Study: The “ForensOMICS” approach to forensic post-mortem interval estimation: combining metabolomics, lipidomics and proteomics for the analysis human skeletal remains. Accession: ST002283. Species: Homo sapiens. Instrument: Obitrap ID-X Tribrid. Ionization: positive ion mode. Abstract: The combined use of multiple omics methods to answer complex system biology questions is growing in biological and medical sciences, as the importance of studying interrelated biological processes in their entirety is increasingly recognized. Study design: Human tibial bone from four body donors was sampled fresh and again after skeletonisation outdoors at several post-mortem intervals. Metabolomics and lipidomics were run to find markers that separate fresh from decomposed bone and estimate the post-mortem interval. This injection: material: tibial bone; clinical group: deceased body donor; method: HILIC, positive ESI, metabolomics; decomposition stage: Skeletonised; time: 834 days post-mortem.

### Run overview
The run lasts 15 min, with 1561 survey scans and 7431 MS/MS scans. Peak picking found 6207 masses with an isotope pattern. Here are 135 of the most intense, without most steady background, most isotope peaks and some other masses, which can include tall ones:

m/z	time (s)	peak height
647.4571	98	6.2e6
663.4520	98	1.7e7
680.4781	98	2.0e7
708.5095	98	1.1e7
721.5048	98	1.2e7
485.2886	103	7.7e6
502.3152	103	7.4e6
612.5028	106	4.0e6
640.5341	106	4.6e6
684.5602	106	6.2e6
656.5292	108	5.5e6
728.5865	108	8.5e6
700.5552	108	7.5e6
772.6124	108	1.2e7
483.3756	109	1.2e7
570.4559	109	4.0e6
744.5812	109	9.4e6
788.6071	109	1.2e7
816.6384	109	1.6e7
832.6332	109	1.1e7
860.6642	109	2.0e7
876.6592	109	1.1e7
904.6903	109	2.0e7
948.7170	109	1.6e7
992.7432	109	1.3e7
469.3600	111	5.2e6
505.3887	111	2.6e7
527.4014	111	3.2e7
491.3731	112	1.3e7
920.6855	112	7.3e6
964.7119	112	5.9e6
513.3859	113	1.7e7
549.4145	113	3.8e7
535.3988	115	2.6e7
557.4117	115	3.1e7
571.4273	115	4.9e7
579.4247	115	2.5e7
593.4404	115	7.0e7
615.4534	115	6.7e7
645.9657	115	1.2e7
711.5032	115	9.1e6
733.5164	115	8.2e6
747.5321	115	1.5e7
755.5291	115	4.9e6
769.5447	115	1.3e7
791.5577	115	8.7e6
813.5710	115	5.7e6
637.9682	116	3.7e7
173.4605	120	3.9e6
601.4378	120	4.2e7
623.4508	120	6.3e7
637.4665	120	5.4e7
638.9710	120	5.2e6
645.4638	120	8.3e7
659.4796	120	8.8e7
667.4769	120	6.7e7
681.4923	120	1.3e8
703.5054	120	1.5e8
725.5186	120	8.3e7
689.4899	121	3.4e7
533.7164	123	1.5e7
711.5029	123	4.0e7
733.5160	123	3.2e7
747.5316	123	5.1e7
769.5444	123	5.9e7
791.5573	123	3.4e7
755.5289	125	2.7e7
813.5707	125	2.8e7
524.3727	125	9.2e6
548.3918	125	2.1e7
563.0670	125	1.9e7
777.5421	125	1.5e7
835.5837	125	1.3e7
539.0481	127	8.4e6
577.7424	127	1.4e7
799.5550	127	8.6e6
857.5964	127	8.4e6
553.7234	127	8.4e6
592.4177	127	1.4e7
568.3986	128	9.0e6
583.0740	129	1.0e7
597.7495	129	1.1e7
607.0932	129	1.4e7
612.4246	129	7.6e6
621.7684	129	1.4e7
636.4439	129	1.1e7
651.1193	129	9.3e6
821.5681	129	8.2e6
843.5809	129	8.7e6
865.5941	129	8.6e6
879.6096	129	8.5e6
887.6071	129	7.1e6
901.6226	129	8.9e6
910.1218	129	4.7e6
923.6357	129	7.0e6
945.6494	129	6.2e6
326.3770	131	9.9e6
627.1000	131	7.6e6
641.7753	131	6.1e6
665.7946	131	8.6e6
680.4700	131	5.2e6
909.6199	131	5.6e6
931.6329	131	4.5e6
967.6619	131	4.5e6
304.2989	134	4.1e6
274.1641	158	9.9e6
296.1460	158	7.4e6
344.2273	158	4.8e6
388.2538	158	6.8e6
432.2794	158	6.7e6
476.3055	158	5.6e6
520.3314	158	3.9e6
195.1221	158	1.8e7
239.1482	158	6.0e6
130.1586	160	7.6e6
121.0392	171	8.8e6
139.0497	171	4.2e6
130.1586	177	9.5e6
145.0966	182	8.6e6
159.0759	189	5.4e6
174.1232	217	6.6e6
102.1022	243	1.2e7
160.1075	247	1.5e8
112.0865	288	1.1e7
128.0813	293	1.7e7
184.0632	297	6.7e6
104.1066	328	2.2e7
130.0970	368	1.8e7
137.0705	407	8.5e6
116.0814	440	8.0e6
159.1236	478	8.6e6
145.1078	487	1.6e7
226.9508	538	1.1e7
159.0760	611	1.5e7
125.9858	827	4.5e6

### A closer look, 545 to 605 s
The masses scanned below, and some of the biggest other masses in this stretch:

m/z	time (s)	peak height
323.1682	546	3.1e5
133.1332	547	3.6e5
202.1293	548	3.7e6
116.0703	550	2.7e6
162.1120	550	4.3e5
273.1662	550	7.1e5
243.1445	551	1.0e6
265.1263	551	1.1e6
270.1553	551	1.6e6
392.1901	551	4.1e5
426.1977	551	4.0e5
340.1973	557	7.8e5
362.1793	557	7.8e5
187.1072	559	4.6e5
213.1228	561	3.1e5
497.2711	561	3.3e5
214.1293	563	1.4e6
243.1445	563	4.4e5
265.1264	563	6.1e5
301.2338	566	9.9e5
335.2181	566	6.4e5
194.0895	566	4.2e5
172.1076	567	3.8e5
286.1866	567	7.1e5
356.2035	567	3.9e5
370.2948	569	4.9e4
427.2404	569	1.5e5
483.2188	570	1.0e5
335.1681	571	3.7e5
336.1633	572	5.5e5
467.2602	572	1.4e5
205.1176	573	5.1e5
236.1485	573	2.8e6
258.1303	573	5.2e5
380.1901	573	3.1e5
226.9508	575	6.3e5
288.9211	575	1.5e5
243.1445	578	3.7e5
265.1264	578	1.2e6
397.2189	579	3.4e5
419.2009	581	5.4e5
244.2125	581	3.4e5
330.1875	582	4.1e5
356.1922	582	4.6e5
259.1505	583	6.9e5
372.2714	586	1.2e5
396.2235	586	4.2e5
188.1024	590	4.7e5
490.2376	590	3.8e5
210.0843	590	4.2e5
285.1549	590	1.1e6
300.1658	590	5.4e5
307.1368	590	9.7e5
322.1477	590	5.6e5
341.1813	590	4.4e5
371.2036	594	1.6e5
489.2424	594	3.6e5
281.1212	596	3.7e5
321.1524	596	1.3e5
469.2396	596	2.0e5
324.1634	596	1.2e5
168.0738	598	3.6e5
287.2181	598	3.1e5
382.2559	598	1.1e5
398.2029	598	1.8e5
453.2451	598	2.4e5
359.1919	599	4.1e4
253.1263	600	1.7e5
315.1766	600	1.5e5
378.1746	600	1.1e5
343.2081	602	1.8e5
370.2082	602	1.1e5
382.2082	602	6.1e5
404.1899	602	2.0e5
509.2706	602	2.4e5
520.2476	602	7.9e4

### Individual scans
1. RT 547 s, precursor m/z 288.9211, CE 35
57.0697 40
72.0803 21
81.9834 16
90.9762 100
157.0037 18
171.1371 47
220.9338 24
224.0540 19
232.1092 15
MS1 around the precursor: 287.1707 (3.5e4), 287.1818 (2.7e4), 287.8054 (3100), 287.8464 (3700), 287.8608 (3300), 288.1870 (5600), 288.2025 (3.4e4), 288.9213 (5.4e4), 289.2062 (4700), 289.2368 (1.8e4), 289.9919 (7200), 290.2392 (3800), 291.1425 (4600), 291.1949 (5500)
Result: Unassigned.

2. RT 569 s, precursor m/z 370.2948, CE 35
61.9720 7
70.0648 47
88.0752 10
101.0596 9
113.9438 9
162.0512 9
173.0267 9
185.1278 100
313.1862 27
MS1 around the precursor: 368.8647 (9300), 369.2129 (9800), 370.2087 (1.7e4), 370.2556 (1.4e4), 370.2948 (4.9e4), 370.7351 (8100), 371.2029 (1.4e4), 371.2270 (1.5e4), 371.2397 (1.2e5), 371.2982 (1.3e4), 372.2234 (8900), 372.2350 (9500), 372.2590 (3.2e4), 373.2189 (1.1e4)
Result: No confident match or formula.

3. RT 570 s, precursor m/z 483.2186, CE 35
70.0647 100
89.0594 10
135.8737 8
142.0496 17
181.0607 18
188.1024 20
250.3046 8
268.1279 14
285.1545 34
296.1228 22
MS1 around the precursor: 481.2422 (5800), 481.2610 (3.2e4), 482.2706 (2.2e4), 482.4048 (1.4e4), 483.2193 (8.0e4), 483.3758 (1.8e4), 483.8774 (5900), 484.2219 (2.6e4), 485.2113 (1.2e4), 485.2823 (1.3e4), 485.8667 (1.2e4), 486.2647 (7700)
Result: Tentative composition C20H31N6O8+. This ion alone may not settle the call.
Annotated peaks: m/z 70.0647 C4H8N+ | m/z 89.0594 C4H9O2+ | m/z 142.0496 C6H8NO3+ | m/z 181.0607 C8H9N2O3+ | m/z 188.1024 C7H14N3O3+ | m/z 268.1279 C12H18N3O4+ | m/z 285.1545 C12H21N4O4+ (C8H10N2O4 lost) | m/z 296.1228 C13H18N3O5+ (C7H13N3O3 lost)

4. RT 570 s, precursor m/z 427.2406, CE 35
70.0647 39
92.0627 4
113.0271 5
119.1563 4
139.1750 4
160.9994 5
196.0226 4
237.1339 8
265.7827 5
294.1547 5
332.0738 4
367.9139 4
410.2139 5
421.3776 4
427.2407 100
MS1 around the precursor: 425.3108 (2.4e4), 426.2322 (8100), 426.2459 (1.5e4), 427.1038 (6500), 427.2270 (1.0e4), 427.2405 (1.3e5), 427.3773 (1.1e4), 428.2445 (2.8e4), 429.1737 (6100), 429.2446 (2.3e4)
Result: Losses from the precursor: NH3 to 410.2139.

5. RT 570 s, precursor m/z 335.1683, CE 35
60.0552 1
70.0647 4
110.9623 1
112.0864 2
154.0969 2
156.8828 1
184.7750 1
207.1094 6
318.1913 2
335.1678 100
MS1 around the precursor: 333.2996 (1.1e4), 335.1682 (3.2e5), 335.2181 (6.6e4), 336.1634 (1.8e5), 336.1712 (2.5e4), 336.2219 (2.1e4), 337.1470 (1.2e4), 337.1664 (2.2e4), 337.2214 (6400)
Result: Tentative composition C14H24N4NaO4+. This scan alone may not settle the call.
Annotated peaks: m/z 70.0647 C4H8N+ | m/z 112.0864 C5H10N3+ | m/z 154.0969 C7H12N3O+ (C7H12NNaO3 lost) | m/z 207.1094 C9H16N2NaO2+ (C5H8N2O2 lost) | m/z 335.1678 C14H24N4NaO4+ (precursor)

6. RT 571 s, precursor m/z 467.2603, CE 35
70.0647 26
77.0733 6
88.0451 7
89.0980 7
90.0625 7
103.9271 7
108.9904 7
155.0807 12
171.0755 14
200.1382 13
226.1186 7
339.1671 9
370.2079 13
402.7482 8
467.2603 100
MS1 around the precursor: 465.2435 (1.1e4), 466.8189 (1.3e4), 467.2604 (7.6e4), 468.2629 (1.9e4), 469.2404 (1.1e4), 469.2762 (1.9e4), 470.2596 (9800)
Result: Tentative composition C21H35N6O6+. This ion alone may not settle the call.
Annotated peaks: m/z 70.0647 C4H8N+ | m/z 155.0807 C7H11N2O2+ | m/z 171.0755 C7H11N2O3+ | m/z 200.1382 C9H18N3O2+ | m/z 226.1186 C12H18O4+• | m/z 339.1671 C18H21N5O2+• | m/z 370.2079 C18H30N2O6+• | m/z 467.2603 C21H35N6O6+ (precursor)

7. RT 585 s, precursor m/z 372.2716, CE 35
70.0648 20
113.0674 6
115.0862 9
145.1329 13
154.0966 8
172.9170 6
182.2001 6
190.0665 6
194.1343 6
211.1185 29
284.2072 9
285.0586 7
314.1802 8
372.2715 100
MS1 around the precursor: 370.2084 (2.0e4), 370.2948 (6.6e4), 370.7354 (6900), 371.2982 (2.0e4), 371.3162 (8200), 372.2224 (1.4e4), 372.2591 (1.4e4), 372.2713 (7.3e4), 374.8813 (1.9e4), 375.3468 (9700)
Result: No annotation.

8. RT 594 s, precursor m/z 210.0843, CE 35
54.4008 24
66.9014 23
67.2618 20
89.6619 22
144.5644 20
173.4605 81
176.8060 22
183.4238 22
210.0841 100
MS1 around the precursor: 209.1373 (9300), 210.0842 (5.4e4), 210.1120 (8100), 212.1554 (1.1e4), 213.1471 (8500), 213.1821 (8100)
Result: Ion formula C7H13N3NaO3+; adduct and structure open. This ion alone may not settle the call. Much of the strong signal is not assigned to this ion.

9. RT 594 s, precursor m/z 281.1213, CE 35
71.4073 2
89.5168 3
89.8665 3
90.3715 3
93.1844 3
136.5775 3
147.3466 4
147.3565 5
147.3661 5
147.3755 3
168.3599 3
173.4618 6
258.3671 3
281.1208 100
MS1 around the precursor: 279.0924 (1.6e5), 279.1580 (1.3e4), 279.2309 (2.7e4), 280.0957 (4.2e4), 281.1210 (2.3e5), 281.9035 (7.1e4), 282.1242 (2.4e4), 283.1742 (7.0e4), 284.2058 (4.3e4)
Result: Ion formula C10H18N4NaO4+; adduct and structure open. This ion alone may not settle the call.

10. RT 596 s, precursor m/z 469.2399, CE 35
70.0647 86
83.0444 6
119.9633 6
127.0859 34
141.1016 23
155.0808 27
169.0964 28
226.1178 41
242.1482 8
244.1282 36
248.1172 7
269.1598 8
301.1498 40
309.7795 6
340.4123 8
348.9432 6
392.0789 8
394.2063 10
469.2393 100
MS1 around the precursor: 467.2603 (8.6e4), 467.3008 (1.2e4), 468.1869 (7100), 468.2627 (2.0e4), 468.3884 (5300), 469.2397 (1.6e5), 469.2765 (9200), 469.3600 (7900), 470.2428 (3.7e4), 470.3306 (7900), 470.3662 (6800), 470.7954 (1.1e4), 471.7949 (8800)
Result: Ion C20H33N6O7+, likely [M+H]+ of C20H32N6O7; structure open. Class: Polypeptides.
Annotated peaks: m/z 70.0647 C4H8N+ | m/z 127.0859 C6H11N2O+ | m/z 141.1016 C7H13N2O+ | m/z 155.0808 C7H11N2O2+ | m/z 169.0964 C8H13N2O2+ | m/z 226.1178 C10H16N3O3+ | m/z 242.1482 C11H20N3O3+ | m/z 244.1282 C10H18N3O4+ | m/z 248.1172 C16H14N3+ | m/z 269.1598 C12H21N4O3+ | m/z 301.1498 C12H21N4O5+ (C8H12N2O2 lost) | m/z 394.2063 C18H28N5O5+ (C2H5NO2 lost) | m/z 469.2393 C20H33N6O7+ (precursor)

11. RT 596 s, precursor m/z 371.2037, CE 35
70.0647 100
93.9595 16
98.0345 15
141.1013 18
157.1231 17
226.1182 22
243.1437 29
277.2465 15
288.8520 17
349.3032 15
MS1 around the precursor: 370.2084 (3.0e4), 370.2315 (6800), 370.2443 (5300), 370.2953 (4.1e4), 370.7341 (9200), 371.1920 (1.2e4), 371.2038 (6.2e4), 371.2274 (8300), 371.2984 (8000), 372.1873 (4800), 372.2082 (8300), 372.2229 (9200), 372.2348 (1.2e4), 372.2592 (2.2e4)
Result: No annotation.

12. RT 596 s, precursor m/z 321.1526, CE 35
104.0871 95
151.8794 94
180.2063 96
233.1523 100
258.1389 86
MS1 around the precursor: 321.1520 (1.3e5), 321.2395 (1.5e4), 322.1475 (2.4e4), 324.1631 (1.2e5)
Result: Ion formula C13H22N4NaO4+; adduct and structure open. This ion alone may not settle the call. Much of the strong signal is not assigned to this ion.

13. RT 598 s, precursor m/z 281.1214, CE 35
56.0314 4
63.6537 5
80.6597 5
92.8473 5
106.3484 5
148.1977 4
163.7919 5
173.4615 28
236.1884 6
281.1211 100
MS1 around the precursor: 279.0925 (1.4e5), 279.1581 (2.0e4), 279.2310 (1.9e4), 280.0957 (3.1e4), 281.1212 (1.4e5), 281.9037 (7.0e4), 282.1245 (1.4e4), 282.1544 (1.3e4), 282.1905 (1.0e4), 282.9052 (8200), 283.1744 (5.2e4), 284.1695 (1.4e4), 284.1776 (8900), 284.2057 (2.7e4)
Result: Ion formula C10H18N4NaO4+; adduct and structure open. This ion alone may not settle the call.

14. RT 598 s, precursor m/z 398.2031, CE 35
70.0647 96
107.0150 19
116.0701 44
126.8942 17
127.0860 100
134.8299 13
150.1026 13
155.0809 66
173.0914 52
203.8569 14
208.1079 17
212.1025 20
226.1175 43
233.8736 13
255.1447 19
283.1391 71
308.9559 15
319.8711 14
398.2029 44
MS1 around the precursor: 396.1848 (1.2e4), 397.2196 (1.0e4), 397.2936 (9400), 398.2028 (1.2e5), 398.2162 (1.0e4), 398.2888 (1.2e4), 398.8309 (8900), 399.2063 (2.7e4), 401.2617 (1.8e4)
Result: [M+H]+ of C17H27N5O6; probably CC(NC(=O)C1CCCN1C(=O)CN)C(=O)NCC(=O)N1CCCC1C(=O)O or a near isomer. Class: Polypeptides.
Annotated peaks: m/z 70.0647 C4H8N+ | m/z 116.0701 C5H10NO2+ | m/z 127.0860 C6H11N2O+ | m/z 150.1026 C8H12N3+ | m/z 155.0809 C7H11N2O2+ | m/z 173.0914 C7H13N2O3+ | m/z 208.1079 C10H14N3O2+ (C7H14N2O4 lost) | m/z 212.1025 C9H14N3O3+ (C8H14N2O3 lost) | m/z 226.1175 C10H16N3O3+ (C7H12N2O3 lost) | m/z 255.1447 C11H19N4O3+ (C6H9NO3 lost) | m/z 283.1391 C12H19N4O4+ (C5H9NO2 lost) | m/z 398.2029 C17H28N5O6+ (precursor)

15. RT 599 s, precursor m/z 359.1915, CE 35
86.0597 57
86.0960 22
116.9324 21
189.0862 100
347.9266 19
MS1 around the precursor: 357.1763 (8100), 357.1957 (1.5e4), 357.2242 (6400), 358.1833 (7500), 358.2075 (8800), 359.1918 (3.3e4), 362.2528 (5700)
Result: Ion C15H27N4O6+, likely [M+H]+ of C15H26N4O6; structure open. Class: Carboxylic acids and derivatives. This scan alone may not settle the call.
Annotated peaks: m/z 86.0597 C4H8NO+ | m/z 86.0960 C5H12N+ | m/z 189.0862 C7H13N2O4+ (C8H14N2O2 lost)
Candidates for C15H26N4O6 [M+H]+, with the chance of each: CC(C)CC(NC(=O)CN)C(=O)N1CC(O)CC1C(=O)NCC(=O)O (in silico): 0.09 | CCC(C)C(NC(=O)CN)C(=O)N1CC(O)CC1C(=O)NCC(=O)O (in silico): 0.04 | something else: 0.87

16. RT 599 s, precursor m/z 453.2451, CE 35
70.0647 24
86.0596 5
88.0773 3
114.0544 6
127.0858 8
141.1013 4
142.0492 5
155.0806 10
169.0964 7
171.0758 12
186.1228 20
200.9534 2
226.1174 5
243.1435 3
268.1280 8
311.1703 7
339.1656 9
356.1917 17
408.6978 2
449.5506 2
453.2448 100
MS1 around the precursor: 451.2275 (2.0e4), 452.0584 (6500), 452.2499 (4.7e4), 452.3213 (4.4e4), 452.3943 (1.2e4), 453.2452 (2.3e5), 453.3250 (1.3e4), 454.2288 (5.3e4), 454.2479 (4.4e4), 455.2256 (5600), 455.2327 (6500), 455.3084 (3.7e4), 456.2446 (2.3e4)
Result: Tentative composition C20H33N6O6+.
Annotated peaks: m/z 70.0647 C4H8N+ | m/z 86.0596 C4H8NO+ | m/z 114.0544 C5H8NO2+ | m/z 127.0858 C6H11N2O+ | m/z 141.1013 C7H13N2O+ | m/z 142.0492 C6H8NO3+ | m/z 155.0806 C7H11N2O2+ | m/z 169.0964 C8H13N2O2+ | m/z 171.0758 C7H11N2O3+ | m/z 186.1228 C8H16N3O2+ | m/z 226.1174 C10H16N3O3+ | m/z 243.1435 C10H19N4O3+ | m/z 268.1280 C12H18N3O4+ (C8H15N3O2 lost) | m/z 311.1703 C14H23N4O4+ (C6H10N2O2 lost) | m/z 356.1917 C15H26N5O5+ (C5H7NO lost) | m/z 453.2448 C20H33N6O6+ (precursor)

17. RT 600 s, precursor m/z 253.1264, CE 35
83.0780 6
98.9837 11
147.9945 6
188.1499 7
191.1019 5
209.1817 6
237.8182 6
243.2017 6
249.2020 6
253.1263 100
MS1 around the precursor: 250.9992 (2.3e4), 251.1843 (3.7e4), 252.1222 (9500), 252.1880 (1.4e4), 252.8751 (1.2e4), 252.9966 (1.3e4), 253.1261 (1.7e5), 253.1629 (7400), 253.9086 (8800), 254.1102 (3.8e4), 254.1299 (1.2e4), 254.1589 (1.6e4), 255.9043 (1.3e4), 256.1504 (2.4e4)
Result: Ion formula C9H18N4NaO3+; adduct and structure open. This ion alone may not settle the call.

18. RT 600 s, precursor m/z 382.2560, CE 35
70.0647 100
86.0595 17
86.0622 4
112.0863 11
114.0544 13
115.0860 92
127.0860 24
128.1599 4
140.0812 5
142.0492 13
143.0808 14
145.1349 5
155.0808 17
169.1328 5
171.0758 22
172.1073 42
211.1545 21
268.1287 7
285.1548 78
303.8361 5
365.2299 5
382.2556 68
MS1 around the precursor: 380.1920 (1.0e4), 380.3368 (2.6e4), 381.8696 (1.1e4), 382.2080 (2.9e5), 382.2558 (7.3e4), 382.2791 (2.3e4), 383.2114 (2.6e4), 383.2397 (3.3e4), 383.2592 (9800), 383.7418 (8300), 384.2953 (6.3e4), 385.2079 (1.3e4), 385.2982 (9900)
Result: No annotation. The spectrum may be mixed.

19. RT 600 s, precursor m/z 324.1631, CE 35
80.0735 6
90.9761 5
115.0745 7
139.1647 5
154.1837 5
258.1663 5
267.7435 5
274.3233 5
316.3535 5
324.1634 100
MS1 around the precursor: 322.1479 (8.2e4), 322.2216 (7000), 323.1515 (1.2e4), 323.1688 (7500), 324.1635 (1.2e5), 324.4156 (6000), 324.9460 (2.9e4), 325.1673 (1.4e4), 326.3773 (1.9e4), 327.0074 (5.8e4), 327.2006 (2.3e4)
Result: Tentative composition C12H23N5NaO4+. This ion alone may not settle the call.

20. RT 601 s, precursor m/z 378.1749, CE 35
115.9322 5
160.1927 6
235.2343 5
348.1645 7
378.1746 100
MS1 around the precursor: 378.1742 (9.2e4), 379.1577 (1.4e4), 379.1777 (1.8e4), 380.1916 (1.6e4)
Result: Tentative composition C15H25N5NaO5+. This ion alone may not settle the call.

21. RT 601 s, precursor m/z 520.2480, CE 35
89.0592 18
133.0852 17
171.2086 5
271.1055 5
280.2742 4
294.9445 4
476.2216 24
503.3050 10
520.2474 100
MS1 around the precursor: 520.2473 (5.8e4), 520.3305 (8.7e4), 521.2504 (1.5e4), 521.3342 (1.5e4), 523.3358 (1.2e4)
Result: Not annotated. The spectrum may be mixed.

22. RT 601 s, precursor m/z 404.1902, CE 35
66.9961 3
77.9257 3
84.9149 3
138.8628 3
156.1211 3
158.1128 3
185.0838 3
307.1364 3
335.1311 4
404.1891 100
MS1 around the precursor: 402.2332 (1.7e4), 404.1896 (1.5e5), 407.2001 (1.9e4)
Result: Tentative composition C17H27N5NaO5+. This ion alone may not settle the call.

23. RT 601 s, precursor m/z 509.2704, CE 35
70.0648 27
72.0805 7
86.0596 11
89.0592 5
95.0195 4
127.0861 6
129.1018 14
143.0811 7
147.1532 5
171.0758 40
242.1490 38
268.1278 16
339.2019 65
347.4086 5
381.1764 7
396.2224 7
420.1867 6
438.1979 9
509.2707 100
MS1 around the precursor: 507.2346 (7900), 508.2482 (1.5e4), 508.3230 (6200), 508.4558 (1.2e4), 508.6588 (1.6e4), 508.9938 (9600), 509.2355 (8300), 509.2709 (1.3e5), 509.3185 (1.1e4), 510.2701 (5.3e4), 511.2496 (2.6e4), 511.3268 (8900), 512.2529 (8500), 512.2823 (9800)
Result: Tentative composition C23H37N6O7+.
Annotated peaks: m/z 70.0648 C4H8N+ | m/z 72.0805 C4H10N+ | m/z 86.0596 C4H8NO+ | m/z 89.0592 C4H9O2+ | m/z 127.0861 C6H11N2O+ | m/z 129.1018 C6H13N2O+ | m/z 143.0811 C6H11N2O2+ | m/z 171.0758 C7H11N2O3+ | m/z 242.1490 C11H20N3O3+ | m/z 268.1278 C12H18N3O4+ | m/z 339.2019 C16H27N4O4+ (C7H10N2O3 lost) | m/z 381.1764 C19H27NO7+• | m/z 396.2224 C18H30N5O5+ (C5H7NO2 lost) | m/z 420.1867 C19H26N5O6+ (C4H11NO lost) | m/z 509.2707 C23H37N6O7+ (precursor)

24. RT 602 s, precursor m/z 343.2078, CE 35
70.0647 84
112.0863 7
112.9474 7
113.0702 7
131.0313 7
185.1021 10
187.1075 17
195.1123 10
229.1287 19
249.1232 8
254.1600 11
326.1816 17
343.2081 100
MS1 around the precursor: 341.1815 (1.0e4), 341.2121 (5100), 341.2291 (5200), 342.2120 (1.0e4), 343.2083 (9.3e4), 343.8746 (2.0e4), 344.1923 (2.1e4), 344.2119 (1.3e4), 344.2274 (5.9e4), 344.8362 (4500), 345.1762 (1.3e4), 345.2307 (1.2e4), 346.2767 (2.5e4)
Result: Losses from the precursor: NH3 to 326.1816. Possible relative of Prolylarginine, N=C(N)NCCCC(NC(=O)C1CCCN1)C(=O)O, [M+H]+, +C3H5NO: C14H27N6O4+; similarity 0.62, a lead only.

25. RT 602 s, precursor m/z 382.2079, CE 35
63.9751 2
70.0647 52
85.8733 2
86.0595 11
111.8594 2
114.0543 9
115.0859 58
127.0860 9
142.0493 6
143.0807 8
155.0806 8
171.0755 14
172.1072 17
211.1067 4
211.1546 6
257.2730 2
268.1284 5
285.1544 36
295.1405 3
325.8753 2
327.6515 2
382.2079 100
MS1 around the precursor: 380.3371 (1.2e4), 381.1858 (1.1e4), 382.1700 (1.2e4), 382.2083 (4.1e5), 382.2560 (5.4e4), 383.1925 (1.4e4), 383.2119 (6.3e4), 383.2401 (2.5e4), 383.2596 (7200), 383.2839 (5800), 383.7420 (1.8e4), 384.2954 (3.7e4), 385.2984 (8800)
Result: Ion C17H28N5O5+, likely [M+H]+ of C17H27N5O5; structure open.
Annotated peaks: m/z 70.0647 C4H8N+ | m/z 86.0595 C4H8NO+ | m/z 114.0543 C5H8NO2+ | m/z 115.0859 C5H11N2O+ | m/z 127.0860 C6H11N2O+ | m/z 142.0493 C6H8NO3+ | m/z 143.0807 C6H11N2O2+ | m/z 155.0806 C7H11N2O2+ | m/z 171.0755 C7H11N2O3+ | m/z 172.1072 C7H14N3O2+ | m/z 211.1067 C10H15N2O3+ (C7H13N3O2 lost) | m/z 211.1546 C10H19N4O+ (C7H9NO4 lost) | m/z 268.1284 C12H18N3O4+ (C5H10N2O lost) | m/z 285.1544 C12H21N4O4+ (C5H7NO lost) | m/z 382.2079 C17H28N5O5+ (precursor)
Candidates for C17H27N5O5 [M+H]+, with the chance of each: NC(=O)C1CCCN1C(=O)CNC(=O)C1CC(O)CN1C(=O)C1CCCN1 (in silico): 0.16 | something else: 0.84

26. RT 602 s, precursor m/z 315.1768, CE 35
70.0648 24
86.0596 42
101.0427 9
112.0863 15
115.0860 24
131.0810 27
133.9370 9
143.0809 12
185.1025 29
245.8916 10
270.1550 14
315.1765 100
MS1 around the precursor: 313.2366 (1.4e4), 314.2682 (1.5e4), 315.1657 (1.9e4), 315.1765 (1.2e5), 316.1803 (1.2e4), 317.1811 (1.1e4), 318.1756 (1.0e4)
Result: Ion C12H23N6O4+, likely [M+H]+ of C12H22N6O4; structure open. Class: Carboxylic acids and derivatives.
Annotated peaks: m/z 70.0648 C4H8N+ | m/z 86.0596 C4H8NO+ | m/z 112.0863 C5H10N3+ | m/z 115.0860 C5H11N2O+ | m/z 131.0810 C5H11N2O2+ (C7H12N4O2 lost) | m/z 143.0809 C6H11N2O2+ (C6H12N4O2 lost) | m/z 185.1025 C7H13N4O2+ (C5H10N2O2 lost) | m/z 270.1550 C11H20N5O3+ (CH3NO lost) | m/z 315.1765 C12H23N6O4+ (precursor)
Candidates for C12H22N6O4 [M+H]+, with the chance of each: N=C(N)NCCCC(NC=O)C(=O)N1CC(O)CC1C(N)=O (in silico): 0.20 | something else: 0.80

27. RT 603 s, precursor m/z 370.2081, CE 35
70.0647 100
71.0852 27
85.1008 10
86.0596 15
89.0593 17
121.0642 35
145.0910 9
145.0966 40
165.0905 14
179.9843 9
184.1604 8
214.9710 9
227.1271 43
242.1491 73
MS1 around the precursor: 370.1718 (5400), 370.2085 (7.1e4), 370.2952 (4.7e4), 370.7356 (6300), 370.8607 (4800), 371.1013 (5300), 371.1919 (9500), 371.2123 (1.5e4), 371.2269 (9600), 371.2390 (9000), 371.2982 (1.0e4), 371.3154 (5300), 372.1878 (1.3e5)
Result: Unknown.

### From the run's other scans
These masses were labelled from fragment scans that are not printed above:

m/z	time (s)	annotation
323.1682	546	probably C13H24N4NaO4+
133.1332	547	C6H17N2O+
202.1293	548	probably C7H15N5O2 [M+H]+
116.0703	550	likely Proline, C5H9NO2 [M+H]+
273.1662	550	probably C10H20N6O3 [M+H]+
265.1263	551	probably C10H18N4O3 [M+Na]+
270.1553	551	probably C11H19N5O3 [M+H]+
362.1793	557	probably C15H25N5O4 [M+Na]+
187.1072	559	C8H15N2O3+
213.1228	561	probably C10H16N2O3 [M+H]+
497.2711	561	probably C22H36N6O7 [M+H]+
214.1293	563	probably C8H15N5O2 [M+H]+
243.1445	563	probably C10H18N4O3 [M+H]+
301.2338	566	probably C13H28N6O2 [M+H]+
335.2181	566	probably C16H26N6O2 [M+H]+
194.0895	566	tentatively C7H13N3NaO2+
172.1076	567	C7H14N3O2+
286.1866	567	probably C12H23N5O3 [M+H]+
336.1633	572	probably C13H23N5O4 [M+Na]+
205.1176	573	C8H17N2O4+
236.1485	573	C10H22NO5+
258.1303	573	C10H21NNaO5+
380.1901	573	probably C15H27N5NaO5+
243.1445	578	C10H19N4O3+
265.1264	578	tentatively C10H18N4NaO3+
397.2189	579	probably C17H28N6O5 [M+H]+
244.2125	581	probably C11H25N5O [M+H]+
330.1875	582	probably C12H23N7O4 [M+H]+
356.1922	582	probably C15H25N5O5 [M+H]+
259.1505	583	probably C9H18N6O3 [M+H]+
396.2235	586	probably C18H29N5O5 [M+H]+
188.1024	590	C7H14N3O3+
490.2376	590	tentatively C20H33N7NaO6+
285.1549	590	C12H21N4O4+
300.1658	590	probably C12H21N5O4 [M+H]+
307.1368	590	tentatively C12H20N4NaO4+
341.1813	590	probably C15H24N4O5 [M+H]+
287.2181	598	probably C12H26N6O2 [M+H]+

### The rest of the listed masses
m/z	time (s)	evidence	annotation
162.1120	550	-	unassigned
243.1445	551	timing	probably [M+H]+ of the molecule that gives 265.1263 (C10H18N4O3)
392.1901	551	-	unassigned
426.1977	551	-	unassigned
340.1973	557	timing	probably [M+H]+ of the molecule that gives 362.1793 (C15H25N5O4)
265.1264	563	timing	probably [M+Na]+ of the molecule that gives 243.1445 (C10H18N4O3)
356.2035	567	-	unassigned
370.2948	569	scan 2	unassigned
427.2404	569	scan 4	unassigned
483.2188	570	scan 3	tentatively C20H31N6O8+
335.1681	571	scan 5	tentatively C14H24N4NaO4+
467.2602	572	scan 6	tentatively C21H35N6O6+
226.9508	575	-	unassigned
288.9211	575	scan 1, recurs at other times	unassigned (perhaps background, or a peak's tail)
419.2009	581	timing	probably [M+Na]+ of the molecule that gives 397.2189 (C17H28N6O5)
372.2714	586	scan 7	unassigned
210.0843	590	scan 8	probably C7H13N3NaO3+ (the spectrum may be mixed)
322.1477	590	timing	probably [M+Na]+ of the molecule that gives 300.1658 (C12H21N5O4)
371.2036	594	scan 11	unassigned
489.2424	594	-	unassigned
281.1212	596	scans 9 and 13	probably C10H18N4NaO4+
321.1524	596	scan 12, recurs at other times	probably C13H22N4NaO4+ (the spectrum may be mixed) (perhaps background, or a peak's tail)
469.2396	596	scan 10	probably C20H32N6O7 [M+H]+
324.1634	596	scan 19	tentatively C12H23N5NaO4+
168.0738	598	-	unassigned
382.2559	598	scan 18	unassigned
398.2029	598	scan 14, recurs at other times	likely CC(NC(=O)C1CCCN1C(=O)CN)C(=O)NCC(=O)N1CCCC1C(=O)O or an isomer, C17H27N5O6 [M+H]+ (perhaps background, or a peak's tail)
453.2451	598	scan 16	tentatively C20H33N6O6+
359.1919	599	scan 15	probably C15H26N4O6 [M+H]+
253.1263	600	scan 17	probably C9H18N4NaO3+
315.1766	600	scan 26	probably C12H22N6O4 [M+H]+
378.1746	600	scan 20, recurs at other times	tentatively C15H25N5NaO5+ (perhaps background, or a peak's tail)
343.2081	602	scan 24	unassigned
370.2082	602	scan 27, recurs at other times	unassigned (perhaps background, or a peak's tail)
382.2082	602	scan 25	probably C17H27N5O5 [M+H]+
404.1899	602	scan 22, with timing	probably [M+Na]+ of the molecule that gives 382.2082 (C17H27N5O5)
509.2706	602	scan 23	tentatively C23H37N6O7+
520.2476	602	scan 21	unassigned

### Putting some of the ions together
- At 551 s, 2 masses probably come from one molecule, C10H18N4O3: 265.1263 [M+Na]+ and 243.1445 [M+H]+.
- At 557 s, 2 masses probably come from one molecule, C15H25N5O4: 362.1793 [M+Na]+ and 340.1973 [M+H]+.
- At 563 s, 2 masses probably come from one molecule, C10H18N4O3: 243.1445 [M+H]+ and 265.1264 [M+Na]+.
- At 579 s, 2 masses probably come from one molecule, C17H28N6O5: 397.2189 [M+H]+ and 419.2009 [M+Na]+.
- At 590 s, 2 masses probably come from one molecule, C12H21N5O4: 300.1658 [M+H]+ and 322.1477 [M+Na]+.
- At 602 s, 2 masses probably come from one molecule, C17H27N5O5: 382.2082 [M+H]+ and 404.1899 [M+Na]+.